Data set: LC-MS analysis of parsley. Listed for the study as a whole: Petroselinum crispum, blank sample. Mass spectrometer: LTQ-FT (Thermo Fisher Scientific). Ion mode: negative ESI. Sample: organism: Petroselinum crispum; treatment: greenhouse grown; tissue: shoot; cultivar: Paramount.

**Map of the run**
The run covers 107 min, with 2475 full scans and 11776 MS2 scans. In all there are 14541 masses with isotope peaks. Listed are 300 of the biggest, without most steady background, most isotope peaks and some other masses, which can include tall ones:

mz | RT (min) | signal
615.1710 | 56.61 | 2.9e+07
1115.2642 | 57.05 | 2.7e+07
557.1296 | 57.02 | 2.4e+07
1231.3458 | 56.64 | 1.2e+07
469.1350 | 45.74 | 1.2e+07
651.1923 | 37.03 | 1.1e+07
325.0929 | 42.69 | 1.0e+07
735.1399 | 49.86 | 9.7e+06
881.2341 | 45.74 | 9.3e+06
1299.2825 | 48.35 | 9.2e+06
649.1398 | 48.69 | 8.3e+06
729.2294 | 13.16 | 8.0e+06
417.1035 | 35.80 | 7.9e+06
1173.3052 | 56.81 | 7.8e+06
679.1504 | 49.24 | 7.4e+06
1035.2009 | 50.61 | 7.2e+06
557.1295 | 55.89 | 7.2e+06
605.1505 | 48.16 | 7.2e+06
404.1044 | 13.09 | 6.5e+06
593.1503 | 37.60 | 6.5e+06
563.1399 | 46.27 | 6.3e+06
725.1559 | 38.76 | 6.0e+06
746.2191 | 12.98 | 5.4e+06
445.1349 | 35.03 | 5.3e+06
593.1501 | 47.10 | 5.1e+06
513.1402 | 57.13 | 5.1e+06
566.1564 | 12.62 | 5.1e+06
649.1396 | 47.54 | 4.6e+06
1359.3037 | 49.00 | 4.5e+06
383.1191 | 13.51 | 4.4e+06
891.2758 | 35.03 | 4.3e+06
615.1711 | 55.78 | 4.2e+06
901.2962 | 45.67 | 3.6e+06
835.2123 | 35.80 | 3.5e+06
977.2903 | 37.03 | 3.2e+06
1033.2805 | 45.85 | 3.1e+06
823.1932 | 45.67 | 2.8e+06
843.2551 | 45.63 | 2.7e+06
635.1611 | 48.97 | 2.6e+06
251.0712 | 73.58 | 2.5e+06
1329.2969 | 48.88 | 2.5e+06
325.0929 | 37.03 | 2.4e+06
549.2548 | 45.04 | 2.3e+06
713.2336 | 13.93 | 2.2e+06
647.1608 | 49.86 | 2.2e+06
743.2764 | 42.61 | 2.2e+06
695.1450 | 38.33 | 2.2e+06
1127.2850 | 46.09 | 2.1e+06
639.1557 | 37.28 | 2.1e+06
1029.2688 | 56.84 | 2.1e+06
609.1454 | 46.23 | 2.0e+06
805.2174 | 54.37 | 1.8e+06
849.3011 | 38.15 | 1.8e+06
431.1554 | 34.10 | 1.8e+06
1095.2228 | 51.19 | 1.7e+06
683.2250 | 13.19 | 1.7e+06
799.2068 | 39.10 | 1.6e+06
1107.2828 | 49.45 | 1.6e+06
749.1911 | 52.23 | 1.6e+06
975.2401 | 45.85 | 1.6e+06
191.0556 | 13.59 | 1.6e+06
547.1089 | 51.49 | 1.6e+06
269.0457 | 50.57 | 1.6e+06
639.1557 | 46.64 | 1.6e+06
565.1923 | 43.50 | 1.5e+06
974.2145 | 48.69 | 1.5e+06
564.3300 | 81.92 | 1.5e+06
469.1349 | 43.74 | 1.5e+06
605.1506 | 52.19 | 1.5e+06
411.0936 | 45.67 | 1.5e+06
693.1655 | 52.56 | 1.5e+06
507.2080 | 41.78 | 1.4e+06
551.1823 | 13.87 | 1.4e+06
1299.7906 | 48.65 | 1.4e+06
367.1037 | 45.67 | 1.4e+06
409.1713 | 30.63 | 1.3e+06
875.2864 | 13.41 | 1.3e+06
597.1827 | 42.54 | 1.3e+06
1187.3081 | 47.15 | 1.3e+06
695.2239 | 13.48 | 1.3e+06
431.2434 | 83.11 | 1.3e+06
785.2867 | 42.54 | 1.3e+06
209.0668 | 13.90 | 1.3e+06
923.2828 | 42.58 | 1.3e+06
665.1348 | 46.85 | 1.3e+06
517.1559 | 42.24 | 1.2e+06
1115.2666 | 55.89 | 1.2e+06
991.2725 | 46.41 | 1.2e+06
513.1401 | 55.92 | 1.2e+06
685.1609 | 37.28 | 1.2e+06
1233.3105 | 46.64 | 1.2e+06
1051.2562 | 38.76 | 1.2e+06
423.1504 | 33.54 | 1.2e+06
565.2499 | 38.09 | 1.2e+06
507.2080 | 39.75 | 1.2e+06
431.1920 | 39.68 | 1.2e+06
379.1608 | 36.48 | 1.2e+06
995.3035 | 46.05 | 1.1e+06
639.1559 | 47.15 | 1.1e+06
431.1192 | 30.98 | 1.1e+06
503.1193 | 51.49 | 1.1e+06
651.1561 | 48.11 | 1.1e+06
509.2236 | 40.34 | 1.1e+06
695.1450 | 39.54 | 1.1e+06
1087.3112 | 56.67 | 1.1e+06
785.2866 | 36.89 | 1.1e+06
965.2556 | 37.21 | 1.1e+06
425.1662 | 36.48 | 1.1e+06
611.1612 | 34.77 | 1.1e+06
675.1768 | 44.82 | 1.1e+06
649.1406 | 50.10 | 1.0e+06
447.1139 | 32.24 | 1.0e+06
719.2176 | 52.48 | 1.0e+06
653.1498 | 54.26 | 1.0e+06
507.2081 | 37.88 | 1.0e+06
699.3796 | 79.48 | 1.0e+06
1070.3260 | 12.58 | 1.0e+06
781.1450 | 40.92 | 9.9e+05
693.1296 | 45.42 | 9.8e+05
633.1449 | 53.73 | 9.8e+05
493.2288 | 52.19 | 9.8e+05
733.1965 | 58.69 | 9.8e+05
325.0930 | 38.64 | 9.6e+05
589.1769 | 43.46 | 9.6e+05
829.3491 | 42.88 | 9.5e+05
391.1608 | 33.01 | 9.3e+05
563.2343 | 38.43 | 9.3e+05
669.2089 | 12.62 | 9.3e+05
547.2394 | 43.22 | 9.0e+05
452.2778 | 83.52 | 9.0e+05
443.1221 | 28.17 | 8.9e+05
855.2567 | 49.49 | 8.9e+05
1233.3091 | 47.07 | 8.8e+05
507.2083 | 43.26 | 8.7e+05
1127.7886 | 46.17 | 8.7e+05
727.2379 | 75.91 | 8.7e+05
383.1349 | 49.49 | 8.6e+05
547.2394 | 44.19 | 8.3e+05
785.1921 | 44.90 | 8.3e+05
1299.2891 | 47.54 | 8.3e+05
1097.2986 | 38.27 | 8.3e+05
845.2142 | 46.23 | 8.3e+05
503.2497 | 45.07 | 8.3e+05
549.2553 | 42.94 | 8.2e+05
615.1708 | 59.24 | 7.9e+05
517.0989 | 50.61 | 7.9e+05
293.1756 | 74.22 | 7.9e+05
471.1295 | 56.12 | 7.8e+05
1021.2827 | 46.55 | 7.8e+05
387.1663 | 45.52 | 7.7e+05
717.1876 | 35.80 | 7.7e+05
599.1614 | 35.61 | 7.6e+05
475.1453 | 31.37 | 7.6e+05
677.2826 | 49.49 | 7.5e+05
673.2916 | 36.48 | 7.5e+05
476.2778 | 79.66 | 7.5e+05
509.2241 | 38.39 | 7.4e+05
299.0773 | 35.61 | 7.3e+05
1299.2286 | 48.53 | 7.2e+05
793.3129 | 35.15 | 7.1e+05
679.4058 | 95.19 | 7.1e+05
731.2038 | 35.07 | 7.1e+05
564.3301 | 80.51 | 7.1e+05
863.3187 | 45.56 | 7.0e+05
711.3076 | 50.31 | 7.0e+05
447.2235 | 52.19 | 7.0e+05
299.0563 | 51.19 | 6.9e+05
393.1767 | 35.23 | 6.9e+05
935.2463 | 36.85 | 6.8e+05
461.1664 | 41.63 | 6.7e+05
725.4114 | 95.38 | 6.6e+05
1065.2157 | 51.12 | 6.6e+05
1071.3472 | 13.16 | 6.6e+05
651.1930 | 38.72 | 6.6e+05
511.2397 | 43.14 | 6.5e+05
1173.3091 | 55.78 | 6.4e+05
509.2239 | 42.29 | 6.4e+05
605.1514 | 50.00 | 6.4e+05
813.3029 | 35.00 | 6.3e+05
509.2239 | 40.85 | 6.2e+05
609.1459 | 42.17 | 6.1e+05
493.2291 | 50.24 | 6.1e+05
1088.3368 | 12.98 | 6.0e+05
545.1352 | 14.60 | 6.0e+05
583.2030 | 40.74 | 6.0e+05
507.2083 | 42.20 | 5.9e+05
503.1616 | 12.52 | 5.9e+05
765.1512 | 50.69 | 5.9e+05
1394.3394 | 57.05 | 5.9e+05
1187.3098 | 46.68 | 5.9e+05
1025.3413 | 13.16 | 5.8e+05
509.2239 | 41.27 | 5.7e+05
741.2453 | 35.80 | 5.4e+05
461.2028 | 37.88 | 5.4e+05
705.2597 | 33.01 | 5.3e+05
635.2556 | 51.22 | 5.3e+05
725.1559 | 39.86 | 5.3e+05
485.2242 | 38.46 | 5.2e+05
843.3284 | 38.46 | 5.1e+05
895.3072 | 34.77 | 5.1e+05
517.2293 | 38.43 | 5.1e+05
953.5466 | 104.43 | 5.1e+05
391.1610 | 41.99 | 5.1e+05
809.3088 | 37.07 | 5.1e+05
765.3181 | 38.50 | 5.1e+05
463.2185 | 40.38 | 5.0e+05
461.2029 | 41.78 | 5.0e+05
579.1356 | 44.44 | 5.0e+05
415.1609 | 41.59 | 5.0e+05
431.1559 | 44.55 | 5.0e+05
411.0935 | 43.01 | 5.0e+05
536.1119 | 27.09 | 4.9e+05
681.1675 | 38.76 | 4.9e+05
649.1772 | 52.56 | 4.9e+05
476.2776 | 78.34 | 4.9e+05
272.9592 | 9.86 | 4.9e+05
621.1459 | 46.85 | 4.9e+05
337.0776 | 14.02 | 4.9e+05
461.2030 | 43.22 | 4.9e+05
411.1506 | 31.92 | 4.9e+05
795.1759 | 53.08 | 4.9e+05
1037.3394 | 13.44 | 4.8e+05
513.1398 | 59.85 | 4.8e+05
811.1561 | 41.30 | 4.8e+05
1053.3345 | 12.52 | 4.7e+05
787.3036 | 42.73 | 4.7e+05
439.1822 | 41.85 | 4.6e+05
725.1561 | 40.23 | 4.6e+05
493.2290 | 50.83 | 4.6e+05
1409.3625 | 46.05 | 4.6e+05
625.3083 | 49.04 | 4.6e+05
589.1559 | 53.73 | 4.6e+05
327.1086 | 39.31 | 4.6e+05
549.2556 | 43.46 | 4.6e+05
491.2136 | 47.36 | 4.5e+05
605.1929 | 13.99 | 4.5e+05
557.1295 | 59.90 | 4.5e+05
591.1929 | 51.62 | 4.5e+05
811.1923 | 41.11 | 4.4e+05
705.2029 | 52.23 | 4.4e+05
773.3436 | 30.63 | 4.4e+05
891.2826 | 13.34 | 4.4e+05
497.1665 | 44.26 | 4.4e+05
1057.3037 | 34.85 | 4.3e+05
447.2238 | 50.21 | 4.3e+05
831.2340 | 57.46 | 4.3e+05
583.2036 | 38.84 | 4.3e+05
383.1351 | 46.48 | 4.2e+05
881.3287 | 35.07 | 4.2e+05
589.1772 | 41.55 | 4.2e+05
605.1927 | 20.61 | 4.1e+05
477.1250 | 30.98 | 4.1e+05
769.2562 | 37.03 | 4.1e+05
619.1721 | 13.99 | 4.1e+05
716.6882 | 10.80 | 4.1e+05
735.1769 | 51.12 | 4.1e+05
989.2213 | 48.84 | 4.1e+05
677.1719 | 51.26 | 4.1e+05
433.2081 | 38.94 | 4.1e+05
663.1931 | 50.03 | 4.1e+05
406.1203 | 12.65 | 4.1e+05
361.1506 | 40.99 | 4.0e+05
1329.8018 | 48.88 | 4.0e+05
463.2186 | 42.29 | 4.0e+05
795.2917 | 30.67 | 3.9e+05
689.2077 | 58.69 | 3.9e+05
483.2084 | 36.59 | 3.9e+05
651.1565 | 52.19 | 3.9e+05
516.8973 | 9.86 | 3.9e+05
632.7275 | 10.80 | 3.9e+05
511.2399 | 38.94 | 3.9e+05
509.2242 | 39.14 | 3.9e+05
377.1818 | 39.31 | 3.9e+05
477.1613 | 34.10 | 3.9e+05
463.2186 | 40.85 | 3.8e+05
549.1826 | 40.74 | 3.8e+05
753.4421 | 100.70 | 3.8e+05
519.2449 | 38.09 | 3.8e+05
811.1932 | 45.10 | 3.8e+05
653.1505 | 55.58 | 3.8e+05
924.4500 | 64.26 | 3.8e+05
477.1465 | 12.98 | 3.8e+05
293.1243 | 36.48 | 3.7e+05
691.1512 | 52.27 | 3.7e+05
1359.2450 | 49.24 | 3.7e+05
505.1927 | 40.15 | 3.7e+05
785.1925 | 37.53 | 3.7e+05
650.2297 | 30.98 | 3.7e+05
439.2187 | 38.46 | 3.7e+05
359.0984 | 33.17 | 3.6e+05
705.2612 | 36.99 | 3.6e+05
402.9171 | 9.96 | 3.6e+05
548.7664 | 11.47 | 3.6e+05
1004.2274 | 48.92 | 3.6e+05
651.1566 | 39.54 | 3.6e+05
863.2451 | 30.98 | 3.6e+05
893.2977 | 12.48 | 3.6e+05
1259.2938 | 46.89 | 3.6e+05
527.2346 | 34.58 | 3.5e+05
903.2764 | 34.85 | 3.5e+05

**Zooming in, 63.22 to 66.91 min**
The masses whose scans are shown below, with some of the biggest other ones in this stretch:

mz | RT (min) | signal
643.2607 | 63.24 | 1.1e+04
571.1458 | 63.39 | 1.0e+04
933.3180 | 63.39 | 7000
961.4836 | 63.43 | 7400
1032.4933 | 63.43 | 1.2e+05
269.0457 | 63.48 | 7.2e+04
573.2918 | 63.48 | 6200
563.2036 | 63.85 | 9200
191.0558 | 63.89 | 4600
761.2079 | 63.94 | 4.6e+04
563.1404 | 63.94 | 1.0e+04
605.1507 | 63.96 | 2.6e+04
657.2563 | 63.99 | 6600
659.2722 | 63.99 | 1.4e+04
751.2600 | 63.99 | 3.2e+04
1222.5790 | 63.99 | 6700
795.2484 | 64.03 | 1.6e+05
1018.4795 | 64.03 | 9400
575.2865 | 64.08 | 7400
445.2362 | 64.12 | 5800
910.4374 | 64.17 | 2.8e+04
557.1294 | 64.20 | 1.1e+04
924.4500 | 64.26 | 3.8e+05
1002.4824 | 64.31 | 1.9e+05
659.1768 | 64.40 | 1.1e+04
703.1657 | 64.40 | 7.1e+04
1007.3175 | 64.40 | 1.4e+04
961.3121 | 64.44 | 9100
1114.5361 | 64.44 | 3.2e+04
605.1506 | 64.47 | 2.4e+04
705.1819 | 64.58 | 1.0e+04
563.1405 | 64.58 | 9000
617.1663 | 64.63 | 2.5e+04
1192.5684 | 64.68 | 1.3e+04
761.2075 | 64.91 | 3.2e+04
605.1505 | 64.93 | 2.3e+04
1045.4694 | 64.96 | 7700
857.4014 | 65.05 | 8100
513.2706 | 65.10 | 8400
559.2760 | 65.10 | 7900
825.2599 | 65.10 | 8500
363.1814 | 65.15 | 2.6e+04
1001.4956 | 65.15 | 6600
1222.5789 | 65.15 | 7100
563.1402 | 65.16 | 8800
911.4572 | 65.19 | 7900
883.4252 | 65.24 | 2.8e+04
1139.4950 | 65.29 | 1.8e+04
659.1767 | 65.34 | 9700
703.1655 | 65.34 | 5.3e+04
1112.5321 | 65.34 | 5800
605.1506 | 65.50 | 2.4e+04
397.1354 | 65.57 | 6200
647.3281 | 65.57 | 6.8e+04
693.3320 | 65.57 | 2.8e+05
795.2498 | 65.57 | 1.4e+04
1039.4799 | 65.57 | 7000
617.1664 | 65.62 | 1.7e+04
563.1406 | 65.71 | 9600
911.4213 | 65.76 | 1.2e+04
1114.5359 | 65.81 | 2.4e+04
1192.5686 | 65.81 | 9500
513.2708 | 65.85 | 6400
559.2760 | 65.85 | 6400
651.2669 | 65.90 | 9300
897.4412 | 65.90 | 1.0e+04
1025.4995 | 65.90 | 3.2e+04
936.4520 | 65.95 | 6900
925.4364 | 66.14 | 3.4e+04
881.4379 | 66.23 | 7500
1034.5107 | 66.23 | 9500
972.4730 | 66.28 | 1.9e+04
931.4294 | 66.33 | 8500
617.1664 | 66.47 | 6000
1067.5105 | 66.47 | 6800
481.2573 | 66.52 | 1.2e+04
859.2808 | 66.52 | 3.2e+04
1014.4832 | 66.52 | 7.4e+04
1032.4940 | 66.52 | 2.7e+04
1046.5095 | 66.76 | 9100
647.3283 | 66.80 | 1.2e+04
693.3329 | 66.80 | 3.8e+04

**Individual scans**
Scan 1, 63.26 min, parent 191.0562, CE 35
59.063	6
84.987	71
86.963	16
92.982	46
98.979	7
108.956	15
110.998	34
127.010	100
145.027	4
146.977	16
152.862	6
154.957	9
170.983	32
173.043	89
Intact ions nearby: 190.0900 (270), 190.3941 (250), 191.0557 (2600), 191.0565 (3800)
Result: Ion formula probably C7H11O6-. Much of the strong signal is not assigned to this ion.

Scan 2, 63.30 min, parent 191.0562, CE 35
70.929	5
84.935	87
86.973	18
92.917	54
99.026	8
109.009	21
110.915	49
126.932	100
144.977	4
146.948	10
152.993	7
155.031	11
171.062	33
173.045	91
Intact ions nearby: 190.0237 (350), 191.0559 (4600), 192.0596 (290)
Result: Ion formula probably C7H11O6-. Much of the strong signal is not assigned to this ion.

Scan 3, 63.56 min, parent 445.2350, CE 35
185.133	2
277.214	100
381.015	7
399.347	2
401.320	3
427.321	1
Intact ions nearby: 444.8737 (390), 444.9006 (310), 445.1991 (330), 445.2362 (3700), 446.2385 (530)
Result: Tentative formulas, best first: C24H33N2O6-, score 0.23.

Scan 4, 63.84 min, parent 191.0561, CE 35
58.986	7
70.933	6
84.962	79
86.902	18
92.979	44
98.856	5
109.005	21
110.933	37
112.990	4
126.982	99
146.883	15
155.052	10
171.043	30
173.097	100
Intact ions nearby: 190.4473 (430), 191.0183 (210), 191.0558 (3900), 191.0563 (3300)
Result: Ion formula probably C7H11O6-. This scan alone may not settle the call. Much of the strong signal is not assigned to this ion. The spectrum may be mixed.

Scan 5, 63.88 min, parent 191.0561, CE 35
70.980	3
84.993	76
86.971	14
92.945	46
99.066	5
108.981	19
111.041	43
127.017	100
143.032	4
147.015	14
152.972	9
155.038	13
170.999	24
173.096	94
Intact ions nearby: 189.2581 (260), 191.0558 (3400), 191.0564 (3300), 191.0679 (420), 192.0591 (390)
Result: Ion formula probably C7H11O6-. Much of the strong signal is not assigned to this ion. The spectrum may be mixed.

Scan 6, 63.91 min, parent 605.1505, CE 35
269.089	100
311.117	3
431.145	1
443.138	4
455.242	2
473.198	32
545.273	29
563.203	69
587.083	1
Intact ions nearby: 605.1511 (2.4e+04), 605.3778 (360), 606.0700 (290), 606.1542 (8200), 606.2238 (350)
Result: Ion formula probably C28H29O15-. This scan alone may not settle the call. Much of the strong signal is not assigned to this ion.

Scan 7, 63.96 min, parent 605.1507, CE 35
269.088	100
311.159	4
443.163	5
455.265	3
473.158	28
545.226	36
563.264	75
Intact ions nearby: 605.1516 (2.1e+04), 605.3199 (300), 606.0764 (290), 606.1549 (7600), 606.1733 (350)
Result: Ion formula probably C28H29O15-. This scan alone may not settle the call. Much of the strong signal is not assigned to this ion.

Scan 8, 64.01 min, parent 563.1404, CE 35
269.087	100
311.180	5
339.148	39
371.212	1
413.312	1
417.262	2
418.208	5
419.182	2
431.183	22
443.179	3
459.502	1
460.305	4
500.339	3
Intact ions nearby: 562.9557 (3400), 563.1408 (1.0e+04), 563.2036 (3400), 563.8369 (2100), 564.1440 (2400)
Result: Ion formula probably C26H27O14-. This scan alone may not settle the call. The spectrum may be mixed.
Assigned peaks: 269.087 = C9H17O9-
Candidates for C26H28O14 [M-H]-, with the chance of each: 0.16 Schaftoside, O=c1cc(-c2ccc(O)cc2)oc2c(C3OCC(O)C(O)C3O)c(O)c(C3OC(CO)C(O)C(O)C3O)c(O)c12 | 0.05 Isoschaftoside, O=c1cc(-c2ccc(O)cc2)oc2c(C3OC(CO)C(O)C(O)C3O)c(O)c(C3OCC(O)C(O)C3O)c(O)c12 | 0.04 Apiin, O=c1cc(-c2ccc(O)cc2)oc2cc(OC3OC(CO)C(O)C(O)C3OC3OCC(O)(CO)C3O)cc(O)c12 | 0.75 not listed

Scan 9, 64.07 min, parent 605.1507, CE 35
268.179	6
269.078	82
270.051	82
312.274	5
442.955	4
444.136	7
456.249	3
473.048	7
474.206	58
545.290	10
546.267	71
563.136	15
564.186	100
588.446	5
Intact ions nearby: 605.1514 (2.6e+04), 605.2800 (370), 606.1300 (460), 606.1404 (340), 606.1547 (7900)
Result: Ion formula probably C28H29O15-. This scan alone may not settle the call. Much of the strong signal is not assigned to this ion.

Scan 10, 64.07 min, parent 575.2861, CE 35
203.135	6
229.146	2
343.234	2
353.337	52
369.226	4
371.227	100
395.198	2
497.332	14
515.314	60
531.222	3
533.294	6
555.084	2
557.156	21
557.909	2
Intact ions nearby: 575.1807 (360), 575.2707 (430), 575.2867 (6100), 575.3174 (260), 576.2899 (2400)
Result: Ion formula probably C31H43O10-. Much of the strong signal is not assigned to this ion.

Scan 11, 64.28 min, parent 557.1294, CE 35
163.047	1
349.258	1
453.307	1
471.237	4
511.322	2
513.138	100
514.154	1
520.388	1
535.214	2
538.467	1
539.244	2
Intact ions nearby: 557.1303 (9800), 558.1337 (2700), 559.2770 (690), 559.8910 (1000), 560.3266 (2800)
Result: Tentative formulas, best first: C27H25O13-, score 0.70. The first would be C27H26O13 as [M-H]-. Precursor loses CO2 to 513.138.

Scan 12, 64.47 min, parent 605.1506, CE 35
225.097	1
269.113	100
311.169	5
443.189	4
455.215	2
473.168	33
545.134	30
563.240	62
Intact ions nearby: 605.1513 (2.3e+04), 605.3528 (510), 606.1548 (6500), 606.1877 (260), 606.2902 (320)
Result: Ion formula probably C28H29O15-. This scan alone may not settle the call. Much of the strong signal is not assigned to this ion.

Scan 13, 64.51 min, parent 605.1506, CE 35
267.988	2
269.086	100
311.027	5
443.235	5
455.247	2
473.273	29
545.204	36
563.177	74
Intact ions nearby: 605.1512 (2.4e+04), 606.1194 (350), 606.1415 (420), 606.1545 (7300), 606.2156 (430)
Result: Ion formula probably C28H29O15-. This scan alone may not settle the call. Much of the strong signal is not assigned to this ion.

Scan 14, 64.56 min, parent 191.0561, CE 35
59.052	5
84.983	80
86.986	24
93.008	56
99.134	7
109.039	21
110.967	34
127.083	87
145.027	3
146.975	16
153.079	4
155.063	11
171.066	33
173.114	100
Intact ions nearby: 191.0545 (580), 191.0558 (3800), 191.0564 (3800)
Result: Ion formula probably C7H11O6-. Much of the strong signal is not assigned to this ion. The spectrum may be mixed.

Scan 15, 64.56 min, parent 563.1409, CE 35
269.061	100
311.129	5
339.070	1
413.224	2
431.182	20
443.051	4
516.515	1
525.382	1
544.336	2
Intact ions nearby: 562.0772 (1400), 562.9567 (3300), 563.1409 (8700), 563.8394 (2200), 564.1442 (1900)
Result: Ion formula probably C26H27O14-. This scan alone may not settle the call.
Assigned peaks: 311.129 = C19H19O4-
Candidates for C26H28O14 [M-H]-, with the chance of each: 0.16 Apiin, O=c1cc(-c2ccc(O)cc2)oc2cc(OC3OC(CO)C(O)C(O)C3OC3OCC(O)(CO)C3O)cc(O)c12 | 0.04 Schaftoside, O=c1cc(-c2ccc(O)cc2)oc2c(C3OCC(O)C(O)C3O)c(O)c(C3OC(CO)C(O)C(O)C3O)c(O)c12 | 0.80 not listed

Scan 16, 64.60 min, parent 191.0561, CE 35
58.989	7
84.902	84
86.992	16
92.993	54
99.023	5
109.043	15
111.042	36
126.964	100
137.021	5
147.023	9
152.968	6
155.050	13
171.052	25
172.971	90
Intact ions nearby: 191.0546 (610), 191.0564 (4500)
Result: Ion formula probably C7H11O6-. Much of the strong signal is not assigned to this ion.

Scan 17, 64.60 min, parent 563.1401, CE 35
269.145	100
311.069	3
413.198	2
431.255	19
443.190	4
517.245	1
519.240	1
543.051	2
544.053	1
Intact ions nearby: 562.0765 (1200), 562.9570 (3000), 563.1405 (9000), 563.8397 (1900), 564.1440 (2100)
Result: Ion formula probably C26H27O14-. This scan alone may not settle the call. Much of the strong signal is not assigned to this ion.

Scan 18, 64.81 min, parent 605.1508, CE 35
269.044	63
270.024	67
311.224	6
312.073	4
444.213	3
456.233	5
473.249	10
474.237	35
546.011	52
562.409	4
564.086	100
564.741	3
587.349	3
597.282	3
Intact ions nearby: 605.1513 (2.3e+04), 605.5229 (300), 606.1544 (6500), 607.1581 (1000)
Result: Ion formula probably C28H29O15-. This scan alone may not settle the call. Much of the strong signal is not assigned to this ion.

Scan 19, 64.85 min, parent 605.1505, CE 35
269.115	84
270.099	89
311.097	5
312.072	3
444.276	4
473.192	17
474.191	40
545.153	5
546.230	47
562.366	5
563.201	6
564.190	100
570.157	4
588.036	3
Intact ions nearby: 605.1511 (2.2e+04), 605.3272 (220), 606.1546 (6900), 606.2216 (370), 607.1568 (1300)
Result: Ion formula probably C28H29O15-. This scan alone may not settle the call. Much of the strong signal is not assigned to this ion.

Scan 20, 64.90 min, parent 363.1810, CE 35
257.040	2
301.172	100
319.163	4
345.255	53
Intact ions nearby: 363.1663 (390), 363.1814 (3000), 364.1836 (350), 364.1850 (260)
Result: Composition C20H27O6-; not identified further. This scan alone may not settle the call. Much of the strong signal is not assigned to this ion.

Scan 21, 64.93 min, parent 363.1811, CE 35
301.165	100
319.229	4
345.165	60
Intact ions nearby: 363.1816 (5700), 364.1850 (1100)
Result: Composition C20H27O6-; not identified further.

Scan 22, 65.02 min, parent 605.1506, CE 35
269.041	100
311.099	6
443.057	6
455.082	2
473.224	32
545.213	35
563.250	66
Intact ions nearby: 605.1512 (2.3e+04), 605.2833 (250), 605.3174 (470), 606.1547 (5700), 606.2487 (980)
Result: Ion formula probably C28H29O15-. Much of the strong signal is not assigned to this ion.

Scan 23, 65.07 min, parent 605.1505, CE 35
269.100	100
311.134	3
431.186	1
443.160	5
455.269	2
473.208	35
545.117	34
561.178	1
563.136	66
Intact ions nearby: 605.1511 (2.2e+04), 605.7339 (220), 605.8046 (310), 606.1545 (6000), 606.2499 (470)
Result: Ion formula probably C28H29O15-. This scan alone may not settle the call.

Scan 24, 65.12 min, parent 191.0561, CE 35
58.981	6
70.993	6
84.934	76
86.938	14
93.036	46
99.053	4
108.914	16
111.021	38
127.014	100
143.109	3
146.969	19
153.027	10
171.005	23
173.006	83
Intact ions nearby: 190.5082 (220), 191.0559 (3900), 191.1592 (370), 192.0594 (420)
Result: Ion formula probably C7H11O6-. This scan alone may not settle the call. Much of the strong signal is not assigned to this ion.

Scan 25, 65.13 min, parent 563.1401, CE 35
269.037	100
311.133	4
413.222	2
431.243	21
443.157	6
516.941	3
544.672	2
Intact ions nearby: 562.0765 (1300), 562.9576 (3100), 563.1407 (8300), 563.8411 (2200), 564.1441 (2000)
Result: Composition C26H27O14-; not identified further. This scan alone may not settle the call. Much of the strong signal is not assigned to this ion.

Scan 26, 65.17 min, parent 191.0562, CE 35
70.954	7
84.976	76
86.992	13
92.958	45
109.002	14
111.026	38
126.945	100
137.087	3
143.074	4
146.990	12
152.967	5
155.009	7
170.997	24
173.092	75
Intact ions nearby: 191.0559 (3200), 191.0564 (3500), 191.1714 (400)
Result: Ion formula probably C7H11O6-. This scan alone may not settle the call. Much of the strong signal is not assigned to this ion. The spectrum may be mixed.

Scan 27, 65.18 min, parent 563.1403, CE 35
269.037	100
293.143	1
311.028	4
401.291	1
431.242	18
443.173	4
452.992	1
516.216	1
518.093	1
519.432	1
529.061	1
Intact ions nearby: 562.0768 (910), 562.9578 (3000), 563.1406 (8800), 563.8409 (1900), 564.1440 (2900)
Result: Composition C26H27O14-; not identified further. This scan alone may not settle the call.

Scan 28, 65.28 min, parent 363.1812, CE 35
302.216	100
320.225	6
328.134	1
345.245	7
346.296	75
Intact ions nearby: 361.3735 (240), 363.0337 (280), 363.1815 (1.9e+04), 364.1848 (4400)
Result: Ion formula probably C20H27O6-. This scan alone may not settle the call. Much of the strong signal is not assigned to this ion.

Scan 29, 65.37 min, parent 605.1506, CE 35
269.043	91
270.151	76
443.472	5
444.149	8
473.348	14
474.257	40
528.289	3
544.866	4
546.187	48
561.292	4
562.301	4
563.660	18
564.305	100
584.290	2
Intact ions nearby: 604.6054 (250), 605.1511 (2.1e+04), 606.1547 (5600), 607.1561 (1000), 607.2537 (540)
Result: Ion formula probably C28H29O15-. Much of the strong signal is not assigned to this ion.

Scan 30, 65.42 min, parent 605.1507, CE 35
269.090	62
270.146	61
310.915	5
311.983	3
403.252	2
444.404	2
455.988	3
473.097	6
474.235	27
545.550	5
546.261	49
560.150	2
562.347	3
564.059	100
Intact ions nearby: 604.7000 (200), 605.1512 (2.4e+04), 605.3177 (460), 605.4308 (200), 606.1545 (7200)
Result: Ion formula probably C28H29O15-. This scan alone may not settle the call. Much of the strong signal is not assigned to this ion.

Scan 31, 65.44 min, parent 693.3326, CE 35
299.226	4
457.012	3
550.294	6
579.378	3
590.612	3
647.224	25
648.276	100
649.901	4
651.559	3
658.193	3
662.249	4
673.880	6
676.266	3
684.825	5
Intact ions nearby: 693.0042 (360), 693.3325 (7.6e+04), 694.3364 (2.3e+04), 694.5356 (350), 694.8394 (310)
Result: Tentative formulas, best first: C26H54N4O15P-, score 0.47. Precursor loses C2H7N to 648.276.

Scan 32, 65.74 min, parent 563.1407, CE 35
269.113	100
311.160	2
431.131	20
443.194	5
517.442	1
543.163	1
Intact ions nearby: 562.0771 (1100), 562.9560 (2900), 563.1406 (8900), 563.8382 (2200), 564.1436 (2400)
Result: Composition C26H27O14-; not identified further. This scan alone may not settle the call. Much of the strong signal is not assigned to this ion. The spectrum may be mixed.

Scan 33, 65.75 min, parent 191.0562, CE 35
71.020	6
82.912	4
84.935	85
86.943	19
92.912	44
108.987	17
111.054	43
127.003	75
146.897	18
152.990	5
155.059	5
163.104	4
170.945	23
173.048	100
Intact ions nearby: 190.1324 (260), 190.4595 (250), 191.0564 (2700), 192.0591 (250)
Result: Ion formula probably C7H11O6-. Much of the strong signal is not assigned to this ion.

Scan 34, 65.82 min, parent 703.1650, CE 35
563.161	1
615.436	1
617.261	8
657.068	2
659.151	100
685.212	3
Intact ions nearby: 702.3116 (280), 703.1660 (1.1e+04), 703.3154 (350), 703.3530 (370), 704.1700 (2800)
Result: Tentative formulas, best first: C28H35N2O17S-, score 0.22.

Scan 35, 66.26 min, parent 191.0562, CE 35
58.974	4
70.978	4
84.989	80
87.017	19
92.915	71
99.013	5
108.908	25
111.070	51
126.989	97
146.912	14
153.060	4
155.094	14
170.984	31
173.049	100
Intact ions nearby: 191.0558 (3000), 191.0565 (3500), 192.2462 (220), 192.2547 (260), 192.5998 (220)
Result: Ion C7H11O6-, likely [M-H]- of C7H12O6; structure open. Much of the strong signal is not assigned to this ion.

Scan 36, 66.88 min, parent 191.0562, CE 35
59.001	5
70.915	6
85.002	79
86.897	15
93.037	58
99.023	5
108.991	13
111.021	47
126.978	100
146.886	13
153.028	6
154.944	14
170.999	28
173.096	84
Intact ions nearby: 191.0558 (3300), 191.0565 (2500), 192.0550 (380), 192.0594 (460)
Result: Ion formula probably C7H11O6-. This scan alone may not settle the call. Much of the strong signal is not assigned to this ion.

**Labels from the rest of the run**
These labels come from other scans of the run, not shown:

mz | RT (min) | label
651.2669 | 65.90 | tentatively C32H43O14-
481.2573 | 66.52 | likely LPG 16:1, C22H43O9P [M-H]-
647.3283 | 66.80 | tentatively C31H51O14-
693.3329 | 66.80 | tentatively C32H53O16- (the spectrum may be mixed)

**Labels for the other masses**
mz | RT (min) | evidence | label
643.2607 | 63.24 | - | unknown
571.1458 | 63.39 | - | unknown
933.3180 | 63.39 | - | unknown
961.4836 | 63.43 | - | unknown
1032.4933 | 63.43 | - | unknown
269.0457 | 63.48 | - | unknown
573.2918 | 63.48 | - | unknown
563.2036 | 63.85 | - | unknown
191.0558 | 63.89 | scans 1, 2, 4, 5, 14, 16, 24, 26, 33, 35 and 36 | probably C7H12O6 [M-H]- (the spectrum may be mixed)
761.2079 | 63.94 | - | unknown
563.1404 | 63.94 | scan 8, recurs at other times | tentatively C26H27O14- (the spectrum may be mixed) (perhaps background, or a peak's tail)
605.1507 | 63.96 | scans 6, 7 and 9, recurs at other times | tentatively C28H29O15- (the spectrum may be mixed) (perhaps background, or a peak's tail)
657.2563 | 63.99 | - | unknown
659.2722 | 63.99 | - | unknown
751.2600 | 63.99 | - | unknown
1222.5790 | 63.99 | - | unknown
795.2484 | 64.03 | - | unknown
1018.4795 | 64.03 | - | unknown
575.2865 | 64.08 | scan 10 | tentatively C31H43O10- (the spectrum may be mixed)
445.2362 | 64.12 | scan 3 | unknown
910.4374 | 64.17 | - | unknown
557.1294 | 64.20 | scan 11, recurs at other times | unknown (perhaps background, or a peak's tail)
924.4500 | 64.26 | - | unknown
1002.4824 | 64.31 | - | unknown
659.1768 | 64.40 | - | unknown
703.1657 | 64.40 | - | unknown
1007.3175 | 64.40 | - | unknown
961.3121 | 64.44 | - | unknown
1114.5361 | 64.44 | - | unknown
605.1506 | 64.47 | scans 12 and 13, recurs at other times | tentatively C28H29O15- (the spectrum may be mixed) (perhaps background, or a peak's tail)
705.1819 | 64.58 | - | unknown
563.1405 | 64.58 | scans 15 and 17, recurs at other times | tentatively C26H27O14- (perhaps background, or a peak's tail)
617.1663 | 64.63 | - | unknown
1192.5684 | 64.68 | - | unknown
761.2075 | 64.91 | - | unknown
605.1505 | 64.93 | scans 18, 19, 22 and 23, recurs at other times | tentatively C28H29O15- (the spectrum may be mixed) (perhaps background, or a peak's tail)
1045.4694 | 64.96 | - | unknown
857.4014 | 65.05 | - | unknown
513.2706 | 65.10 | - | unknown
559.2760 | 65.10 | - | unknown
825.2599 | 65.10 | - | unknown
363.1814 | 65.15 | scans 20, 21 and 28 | probably C20H27O6- (the spectrum may be mixed)
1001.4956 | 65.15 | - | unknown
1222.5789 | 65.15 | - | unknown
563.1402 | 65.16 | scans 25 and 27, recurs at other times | probably C26H27O14- (the spectrum may be mixed) (perhaps background, or a peak's tail)
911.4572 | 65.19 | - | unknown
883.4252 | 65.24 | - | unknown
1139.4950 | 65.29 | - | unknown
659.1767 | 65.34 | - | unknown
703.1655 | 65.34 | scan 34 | unknown
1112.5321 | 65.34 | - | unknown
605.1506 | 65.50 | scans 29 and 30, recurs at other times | tentatively C28H29O15- (the spectrum may be mixed) (perhaps background, or a peak's tail)
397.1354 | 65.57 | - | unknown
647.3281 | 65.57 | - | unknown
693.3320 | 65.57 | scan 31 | unknown
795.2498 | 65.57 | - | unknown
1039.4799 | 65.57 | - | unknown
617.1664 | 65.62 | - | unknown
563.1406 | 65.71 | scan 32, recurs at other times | probably C26H27O14- (the spectrum may be mixed) (perhaps background, or a peak's tail)
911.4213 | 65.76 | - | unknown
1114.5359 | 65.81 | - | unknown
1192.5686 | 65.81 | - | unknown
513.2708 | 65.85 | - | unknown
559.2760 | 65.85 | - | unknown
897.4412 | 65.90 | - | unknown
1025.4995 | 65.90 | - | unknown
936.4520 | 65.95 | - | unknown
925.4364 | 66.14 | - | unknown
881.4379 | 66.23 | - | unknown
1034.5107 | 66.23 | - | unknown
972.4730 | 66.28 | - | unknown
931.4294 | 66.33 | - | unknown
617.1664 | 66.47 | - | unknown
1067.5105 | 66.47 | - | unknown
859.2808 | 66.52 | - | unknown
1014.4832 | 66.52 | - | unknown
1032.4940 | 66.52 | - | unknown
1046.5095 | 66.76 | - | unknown